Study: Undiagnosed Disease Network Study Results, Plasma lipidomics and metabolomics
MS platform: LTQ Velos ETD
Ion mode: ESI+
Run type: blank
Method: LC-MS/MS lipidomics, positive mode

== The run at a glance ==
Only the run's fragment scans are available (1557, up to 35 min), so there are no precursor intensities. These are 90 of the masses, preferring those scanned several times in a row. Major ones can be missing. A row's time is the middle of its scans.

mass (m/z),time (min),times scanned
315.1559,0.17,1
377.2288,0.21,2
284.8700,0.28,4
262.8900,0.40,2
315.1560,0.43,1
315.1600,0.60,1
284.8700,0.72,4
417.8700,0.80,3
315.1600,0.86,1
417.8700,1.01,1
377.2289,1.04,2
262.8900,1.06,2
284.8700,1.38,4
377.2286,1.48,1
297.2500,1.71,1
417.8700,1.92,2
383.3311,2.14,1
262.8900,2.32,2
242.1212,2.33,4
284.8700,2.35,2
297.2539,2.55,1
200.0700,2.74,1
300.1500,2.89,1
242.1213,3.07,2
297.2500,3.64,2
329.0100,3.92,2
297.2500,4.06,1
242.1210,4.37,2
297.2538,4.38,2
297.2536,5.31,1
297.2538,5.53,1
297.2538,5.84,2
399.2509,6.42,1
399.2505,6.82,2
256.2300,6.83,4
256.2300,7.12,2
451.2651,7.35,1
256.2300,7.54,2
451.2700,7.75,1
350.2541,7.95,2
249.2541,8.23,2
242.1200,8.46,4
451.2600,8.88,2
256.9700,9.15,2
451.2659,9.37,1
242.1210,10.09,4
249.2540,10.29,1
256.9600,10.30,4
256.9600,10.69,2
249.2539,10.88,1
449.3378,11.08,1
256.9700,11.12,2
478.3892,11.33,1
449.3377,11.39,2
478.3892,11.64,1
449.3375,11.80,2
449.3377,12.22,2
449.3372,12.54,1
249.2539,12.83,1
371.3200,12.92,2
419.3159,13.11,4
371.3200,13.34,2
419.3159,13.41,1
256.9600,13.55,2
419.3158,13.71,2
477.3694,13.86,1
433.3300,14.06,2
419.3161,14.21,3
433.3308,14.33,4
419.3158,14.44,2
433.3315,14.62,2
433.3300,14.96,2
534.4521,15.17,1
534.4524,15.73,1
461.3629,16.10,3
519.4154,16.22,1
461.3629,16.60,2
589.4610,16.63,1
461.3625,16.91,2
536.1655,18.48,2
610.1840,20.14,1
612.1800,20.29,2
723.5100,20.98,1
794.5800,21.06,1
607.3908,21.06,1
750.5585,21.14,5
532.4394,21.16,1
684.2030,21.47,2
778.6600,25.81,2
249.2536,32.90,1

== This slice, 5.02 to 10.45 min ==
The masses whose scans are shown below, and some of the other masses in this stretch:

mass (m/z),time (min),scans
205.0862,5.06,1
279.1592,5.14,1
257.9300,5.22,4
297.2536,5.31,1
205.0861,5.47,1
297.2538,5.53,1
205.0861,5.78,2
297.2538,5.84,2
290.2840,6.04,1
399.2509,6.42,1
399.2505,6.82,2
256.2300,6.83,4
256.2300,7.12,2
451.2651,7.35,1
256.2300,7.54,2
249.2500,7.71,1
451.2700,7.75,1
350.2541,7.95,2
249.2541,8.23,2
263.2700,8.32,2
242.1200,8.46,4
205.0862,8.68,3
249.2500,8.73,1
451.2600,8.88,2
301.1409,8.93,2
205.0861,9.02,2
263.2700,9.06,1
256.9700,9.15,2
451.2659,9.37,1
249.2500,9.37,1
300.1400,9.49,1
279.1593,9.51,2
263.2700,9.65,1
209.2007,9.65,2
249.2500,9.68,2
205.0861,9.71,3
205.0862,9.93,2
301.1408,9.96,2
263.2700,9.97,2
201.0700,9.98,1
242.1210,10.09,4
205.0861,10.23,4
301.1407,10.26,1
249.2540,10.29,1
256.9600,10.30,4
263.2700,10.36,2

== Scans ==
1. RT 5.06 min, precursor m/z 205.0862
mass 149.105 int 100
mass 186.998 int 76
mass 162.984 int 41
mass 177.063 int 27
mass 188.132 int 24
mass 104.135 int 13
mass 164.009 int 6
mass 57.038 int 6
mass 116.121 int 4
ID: Tentative composition C12H13O3+. A better scan would help confirm this. Much of the strong signal is not assigned to this ion.

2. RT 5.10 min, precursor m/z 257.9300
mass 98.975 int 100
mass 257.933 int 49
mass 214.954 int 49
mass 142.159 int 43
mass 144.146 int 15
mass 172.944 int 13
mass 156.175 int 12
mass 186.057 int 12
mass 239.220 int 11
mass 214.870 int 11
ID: Unknown.

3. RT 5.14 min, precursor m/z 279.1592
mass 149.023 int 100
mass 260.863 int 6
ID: C16H23O4+; most likely C16H22O4 as [M+H]+. No structure assigned. (p = 0.86). Likely class: Benzene and substituted derivatives. A better scan would help confirm this.
Peak assignments:
149.023: C8H5O3+ (loss of C8H18O)

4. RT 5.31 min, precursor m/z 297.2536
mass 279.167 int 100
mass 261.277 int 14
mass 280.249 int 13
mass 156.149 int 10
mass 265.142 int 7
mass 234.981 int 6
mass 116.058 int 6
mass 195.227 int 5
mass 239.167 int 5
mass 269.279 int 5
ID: Losses from the precursor: HCl to 261.277.

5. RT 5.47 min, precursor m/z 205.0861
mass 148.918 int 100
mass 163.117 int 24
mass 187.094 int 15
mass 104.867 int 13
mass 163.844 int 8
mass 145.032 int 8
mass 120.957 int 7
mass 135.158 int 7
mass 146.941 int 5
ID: Tentative composition C12H13O3+. A better scan would help confirm this. Much of the strong signal is not assigned to this ion.

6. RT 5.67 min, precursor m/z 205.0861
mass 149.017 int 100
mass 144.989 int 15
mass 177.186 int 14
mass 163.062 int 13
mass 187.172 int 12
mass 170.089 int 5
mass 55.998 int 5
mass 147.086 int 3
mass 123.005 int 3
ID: Tentative composition C12H13O3+. A better scan would help confirm this. Much of the strong signal is not assigned to this ion.

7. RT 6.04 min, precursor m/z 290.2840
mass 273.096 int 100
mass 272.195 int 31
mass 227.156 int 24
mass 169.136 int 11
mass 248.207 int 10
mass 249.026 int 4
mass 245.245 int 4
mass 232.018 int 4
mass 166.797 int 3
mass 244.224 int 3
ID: Tentative composition C20H36N+. Much of the strong signal is not assigned to this ion.

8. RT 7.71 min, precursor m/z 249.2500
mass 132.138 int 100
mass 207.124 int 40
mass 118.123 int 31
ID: Unknown.

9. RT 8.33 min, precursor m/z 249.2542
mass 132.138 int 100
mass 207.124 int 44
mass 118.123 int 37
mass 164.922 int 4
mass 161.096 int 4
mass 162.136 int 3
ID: By mass alone: 132.138 C7H18NO+, 118.123 C6H16NO+.

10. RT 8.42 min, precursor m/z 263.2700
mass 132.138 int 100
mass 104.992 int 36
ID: Tentative composition C14H35N2O2+. A better scan would help confirm this. (p = 0.71).
Peak assignments:
132.138: C7H18NO+ (loss of C7H17NO)

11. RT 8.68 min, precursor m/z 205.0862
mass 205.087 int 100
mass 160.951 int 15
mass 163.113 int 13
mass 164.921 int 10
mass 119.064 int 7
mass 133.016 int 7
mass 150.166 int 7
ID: Tentative composition C12H13O3+. A better scan would help confirm this.

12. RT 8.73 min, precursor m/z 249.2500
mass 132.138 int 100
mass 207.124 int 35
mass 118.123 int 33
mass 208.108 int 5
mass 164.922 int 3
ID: No confident match or formula.

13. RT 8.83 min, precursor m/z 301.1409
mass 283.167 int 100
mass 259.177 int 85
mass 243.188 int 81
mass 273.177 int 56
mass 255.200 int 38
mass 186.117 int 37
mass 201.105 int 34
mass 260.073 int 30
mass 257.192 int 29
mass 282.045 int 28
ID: Tentative composition C16H22NaO4+. A better scan would help confirm this. Much of the strong signal is not assigned to this ion.

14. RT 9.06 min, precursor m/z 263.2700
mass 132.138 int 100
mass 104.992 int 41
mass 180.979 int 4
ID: Tentative composition C14H35N2O2+. A better scan would help confirm this. (p = 0.70).
Peak assignments:
132.138: C7H18NO+ (loss of C7H17NO)

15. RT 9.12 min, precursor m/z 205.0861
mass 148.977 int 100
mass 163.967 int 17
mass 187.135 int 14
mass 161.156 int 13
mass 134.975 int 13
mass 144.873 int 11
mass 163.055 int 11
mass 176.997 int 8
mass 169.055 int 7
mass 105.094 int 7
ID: Tentative composition C12H13O3+. A better scan would help confirm this. Much of the strong signal is not assigned to this ion.

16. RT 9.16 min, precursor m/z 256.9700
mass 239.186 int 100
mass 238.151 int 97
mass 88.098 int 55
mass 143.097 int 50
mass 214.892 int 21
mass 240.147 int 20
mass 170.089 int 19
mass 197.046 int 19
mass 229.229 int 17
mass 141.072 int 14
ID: Likely inorganic or metal-containing ion. A better scan would help confirm this. (p = 0.78)

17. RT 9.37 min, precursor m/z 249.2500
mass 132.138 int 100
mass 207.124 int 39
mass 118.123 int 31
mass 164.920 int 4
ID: Unassigned.

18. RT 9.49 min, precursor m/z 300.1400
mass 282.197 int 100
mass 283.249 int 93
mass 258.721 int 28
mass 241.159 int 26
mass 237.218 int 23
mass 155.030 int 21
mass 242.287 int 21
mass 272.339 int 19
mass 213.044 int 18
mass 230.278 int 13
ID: Unassigned.

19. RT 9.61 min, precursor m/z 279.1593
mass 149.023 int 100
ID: C16H23O4+; most likely C16H22O4 as [M+H]+. No structure assigned. (p = 0.80). Likely class: Benzene and substituted derivatives.
Peak assignments:
149.023: C8H5O3+ (loss of C8H18O)
Candidates for C16H22O4 [M+H]+, with the chance of each:
Dibutyl phthalate, CCCCOC(=O)c1ccccc1C(=O)OCCCC, p=0.26
Octyl hydrogen phthalate, CCCCCCCCOC(=O)c1ccccc1C(=O)O, p=0.06
Diisobutyl phthalate, CC(C)COC(=O)c1ccccc1C(=O)OCC(C)C, p=0.06
none of these, p=0.62

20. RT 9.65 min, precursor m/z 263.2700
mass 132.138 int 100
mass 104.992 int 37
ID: Tentative composition C14H35N2O2+. A better scan would help confirm this. (p = 0.72).
Peak assignments:
132.138: C7H18NO+ (loss of C7H17NO)

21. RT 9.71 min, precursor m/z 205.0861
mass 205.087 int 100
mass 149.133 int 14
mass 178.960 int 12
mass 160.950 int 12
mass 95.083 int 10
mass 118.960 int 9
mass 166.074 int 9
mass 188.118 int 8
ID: Tentative composition C12H13O3+. A better scan would help confirm this.

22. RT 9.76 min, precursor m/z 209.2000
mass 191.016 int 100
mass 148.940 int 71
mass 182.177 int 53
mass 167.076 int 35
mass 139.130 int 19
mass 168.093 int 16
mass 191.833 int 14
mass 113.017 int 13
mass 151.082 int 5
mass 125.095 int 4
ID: Tentative composition C13H25N2+. A better scan would help confirm this. Much of the strong signal is not assigned to this ion.

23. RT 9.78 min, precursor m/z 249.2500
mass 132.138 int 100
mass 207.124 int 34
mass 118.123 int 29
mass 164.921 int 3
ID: No annotation.

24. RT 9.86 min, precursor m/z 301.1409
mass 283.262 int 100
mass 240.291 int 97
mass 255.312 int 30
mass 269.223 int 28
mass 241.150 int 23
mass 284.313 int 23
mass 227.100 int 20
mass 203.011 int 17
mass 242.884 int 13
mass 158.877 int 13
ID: Tentative composition C16H22NaO4+. A better scan would help confirm this. Much of the strong signal is not assigned to this ion.

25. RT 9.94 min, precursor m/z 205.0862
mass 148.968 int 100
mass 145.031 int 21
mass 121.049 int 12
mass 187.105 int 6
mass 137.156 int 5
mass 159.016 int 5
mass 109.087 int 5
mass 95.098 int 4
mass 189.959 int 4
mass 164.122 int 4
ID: Tentative composition C12H13O3+. A better scan would help confirm this. Much of the strong signal is not assigned to this ion.

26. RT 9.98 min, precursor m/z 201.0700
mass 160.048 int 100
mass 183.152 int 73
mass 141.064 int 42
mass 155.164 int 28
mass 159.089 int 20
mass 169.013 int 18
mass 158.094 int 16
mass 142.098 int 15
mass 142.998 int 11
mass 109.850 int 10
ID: Unknown.

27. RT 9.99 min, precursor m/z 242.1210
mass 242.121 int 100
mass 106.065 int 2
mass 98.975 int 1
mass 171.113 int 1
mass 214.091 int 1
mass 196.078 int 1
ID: Tentative composition C12H20NO2S+. A better scan would help confirm this. (p = 0.64).
Peak assignments:
242.121: precursor
214.091: C10H16NO2S+ (loss of C2H4)
196.078: C10H14NOS+ (loss of C2H6O)
106.065: C7H8N+ (loss of C5H12O2S)

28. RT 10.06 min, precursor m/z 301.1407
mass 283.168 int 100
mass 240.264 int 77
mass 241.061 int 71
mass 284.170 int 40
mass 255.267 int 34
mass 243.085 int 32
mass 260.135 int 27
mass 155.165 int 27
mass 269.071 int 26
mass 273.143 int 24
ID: The ion is C16H22NaO4+. Another ion of the same compound would help confirm this. Much of the strong signal is not assigned to this ion.

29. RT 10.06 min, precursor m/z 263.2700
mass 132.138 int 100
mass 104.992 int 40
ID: Tentative composition C14H35N2O2+. A better scan would help confirm this. (p = 0.71).
Peak assignments:
132.138: C7H18NO+ (loss of C7H17NO)

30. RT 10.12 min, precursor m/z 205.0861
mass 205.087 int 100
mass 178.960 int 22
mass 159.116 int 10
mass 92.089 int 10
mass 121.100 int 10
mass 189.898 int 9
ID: Tentative composition C12H13O3+. A better scan would help confirm this.

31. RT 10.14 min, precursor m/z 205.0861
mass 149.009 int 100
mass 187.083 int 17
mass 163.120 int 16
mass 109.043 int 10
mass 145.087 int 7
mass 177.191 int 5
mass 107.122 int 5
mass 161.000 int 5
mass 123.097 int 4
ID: Tentative composition C12H13O3+. A better scan would help confirm this. Much of the strong signal is not assigned to this ion.

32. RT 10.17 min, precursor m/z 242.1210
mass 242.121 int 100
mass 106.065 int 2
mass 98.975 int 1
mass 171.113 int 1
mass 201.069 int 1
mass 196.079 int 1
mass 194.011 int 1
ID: Tentative composition C12H20NO2S+. A better scan would help confirm this.

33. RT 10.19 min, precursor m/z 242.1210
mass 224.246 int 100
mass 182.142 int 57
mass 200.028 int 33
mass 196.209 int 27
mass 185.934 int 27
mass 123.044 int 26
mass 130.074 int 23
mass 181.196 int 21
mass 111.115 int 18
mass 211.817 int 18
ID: Tentative composition C12H20NO2S+. A better scan would help confirm this. Much of the strong signal is not assigned to this ion.

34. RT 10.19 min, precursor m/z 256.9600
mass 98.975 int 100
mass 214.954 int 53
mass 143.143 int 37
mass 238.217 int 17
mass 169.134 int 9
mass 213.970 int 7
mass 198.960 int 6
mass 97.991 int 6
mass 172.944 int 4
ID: Likely inorganic or metal-containing ion. (p = 0.80)

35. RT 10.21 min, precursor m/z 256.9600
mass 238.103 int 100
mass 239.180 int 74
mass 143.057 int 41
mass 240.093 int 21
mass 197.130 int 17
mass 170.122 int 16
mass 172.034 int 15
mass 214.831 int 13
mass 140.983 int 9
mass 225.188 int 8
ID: Likely inorganic or metal-containing ion. A better scan would help confirm this. (p = 0.78)

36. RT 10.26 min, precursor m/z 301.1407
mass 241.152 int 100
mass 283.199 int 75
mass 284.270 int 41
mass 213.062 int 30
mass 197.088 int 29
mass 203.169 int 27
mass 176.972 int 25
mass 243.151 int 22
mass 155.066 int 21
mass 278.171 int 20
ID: Tentative composition C16H22NaO4+. Another ion of the same compound would help confirm this. Much of the strong signal is not assigned to this ion.

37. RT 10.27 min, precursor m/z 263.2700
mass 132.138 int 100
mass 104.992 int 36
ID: Tentative composition C14H35N2O2+. A better scan would help confirm this. (p = 0.70).
Peak assignments:
132.138: C7H18NO+ (loss of C7H17NO)

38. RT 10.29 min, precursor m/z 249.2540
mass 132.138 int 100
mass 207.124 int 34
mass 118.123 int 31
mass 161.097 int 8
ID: By mass alone: 132.138 C7H18NO+, 118.123 C6H16NO+.

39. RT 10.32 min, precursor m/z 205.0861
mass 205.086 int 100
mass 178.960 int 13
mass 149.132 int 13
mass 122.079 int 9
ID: Tentative composition C12H13O3+. A better scan would help confirm this.

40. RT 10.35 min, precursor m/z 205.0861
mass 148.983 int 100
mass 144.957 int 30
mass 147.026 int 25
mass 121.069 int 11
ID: Tentative composition C12H13O3+. A better scan would help confirm this. Much of the strong signal is not assigned to this ion.

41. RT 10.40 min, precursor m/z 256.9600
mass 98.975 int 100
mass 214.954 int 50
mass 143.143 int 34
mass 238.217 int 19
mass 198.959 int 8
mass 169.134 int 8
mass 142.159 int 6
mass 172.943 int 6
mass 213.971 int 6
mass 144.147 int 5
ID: Likely inorganic or metal-containing ion. (p = 0.80)

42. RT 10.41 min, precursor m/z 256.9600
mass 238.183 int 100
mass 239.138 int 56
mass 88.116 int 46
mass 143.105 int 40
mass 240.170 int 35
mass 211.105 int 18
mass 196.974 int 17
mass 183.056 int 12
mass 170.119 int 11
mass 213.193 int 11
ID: Likely inorganic or metal-containing ion. A better scan would help confirm this. (p = 0.78)

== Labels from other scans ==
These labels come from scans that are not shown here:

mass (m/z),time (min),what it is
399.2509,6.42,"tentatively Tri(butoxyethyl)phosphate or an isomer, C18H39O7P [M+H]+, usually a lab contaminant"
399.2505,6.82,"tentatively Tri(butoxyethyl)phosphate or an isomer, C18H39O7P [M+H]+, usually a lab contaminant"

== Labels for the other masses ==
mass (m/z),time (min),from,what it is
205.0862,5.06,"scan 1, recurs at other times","tentatively C12H13O3+ (the spectrum may be mixed) (perhaps background, or a peak's tail)"
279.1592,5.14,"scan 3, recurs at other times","probably C16H22O4 [M+H]+ (perhaps background, or a peak's tail)"
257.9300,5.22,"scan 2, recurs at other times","not assigned (perhaps background, or a peak's tail)"
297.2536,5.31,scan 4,not assigned
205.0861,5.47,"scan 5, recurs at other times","tentatively C12H13O3+ (the spectrum may be mixed) (perhaps background, or a peak's tail)"
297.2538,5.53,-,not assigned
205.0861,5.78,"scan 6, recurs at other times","tentatively C12H13O3+ (the spectrum may be mixed) (perhaps background, or a peak's tail)"
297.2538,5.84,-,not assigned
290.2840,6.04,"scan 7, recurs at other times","tentatively C20H36N+ (the spectrum may be mixed) (perhaps background, or a peak's tail)"
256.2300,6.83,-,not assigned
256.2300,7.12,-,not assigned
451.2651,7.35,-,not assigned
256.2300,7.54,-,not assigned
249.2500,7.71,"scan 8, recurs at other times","not assigned (perhaps background, or a peak's tail)"
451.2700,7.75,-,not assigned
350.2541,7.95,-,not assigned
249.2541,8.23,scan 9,not assigned
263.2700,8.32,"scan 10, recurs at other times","tentatively C14H35N2O2+ (perhaps background, or a peak's tail)"
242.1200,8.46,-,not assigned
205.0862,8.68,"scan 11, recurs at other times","tentatively C12H13O3+ (perhaps background, or a peak's tail)"
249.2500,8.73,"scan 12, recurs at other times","not assigned (perhaps background, or a peak's tail)"
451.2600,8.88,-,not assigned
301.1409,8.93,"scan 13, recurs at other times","tentatively C16H22NaO4+ (the spectrum may be mixed) (perhaps background, or a peak's tail)"
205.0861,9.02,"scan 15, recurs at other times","tentatively C12H13O3+ (the spectrum may be mixed) (perhaps background, or a peak's tail)"
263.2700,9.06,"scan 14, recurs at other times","tentatively C14H35N2O2+ (perhaps background, or a peak's tail)"
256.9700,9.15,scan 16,probably an inorganic or metal-containing ion
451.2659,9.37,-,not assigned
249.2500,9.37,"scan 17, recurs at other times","not assigned (perhaps background, or a peak's tail)"
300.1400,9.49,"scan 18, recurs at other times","not assigned (perhaps background, or a peak's tail)"
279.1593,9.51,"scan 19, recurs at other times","probably C16H22O4 [M+H]+ (perhaps background, or a peak's tail)"
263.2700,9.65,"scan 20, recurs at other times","tentatively C14H35N2O2+ (perhaps background, or a peak's tail)"
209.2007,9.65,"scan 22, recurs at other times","tentatively C13H25N2+ (the spectrum may be mixed) (perhaps background, or a peak's tail)"
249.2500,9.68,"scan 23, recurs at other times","not assigned (perhaps background, or a peak's tail)"
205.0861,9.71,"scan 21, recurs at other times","tentatively C12H13O3+ (perhaps background, or a peak's tail)"
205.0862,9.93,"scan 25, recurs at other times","tentatively C12H13O3+ (the spectrum may be mixed) (perhaps background, or a peak's tail)"
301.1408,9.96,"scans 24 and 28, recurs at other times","tentatively C16H22NaO4+ (the spectrum may be mixed) (perhaps background, or a peak's tail)"
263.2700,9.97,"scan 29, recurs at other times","tentatively C14H35N2O2+ (perhaps background, or a peak's tail)"
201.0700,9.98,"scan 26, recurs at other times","not assigned (perhaps background, or a peak's tail)"
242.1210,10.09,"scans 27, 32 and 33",tentatively C12H20NO2S+
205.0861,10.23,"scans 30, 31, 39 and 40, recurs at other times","tentatively C12H13O3+ (perhaps background, or a peak's tail)"
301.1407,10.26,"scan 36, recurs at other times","tentatively C16H22NaO4+ (the spectrum may be mixed) (perhaps background, or a peak's tail)"
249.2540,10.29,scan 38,not assigned
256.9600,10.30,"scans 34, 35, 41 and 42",probably an inorganic or metal-containing ion
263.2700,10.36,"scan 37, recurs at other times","tentatively C14H35N2O2+ (perhaps background, or a peak's tail)"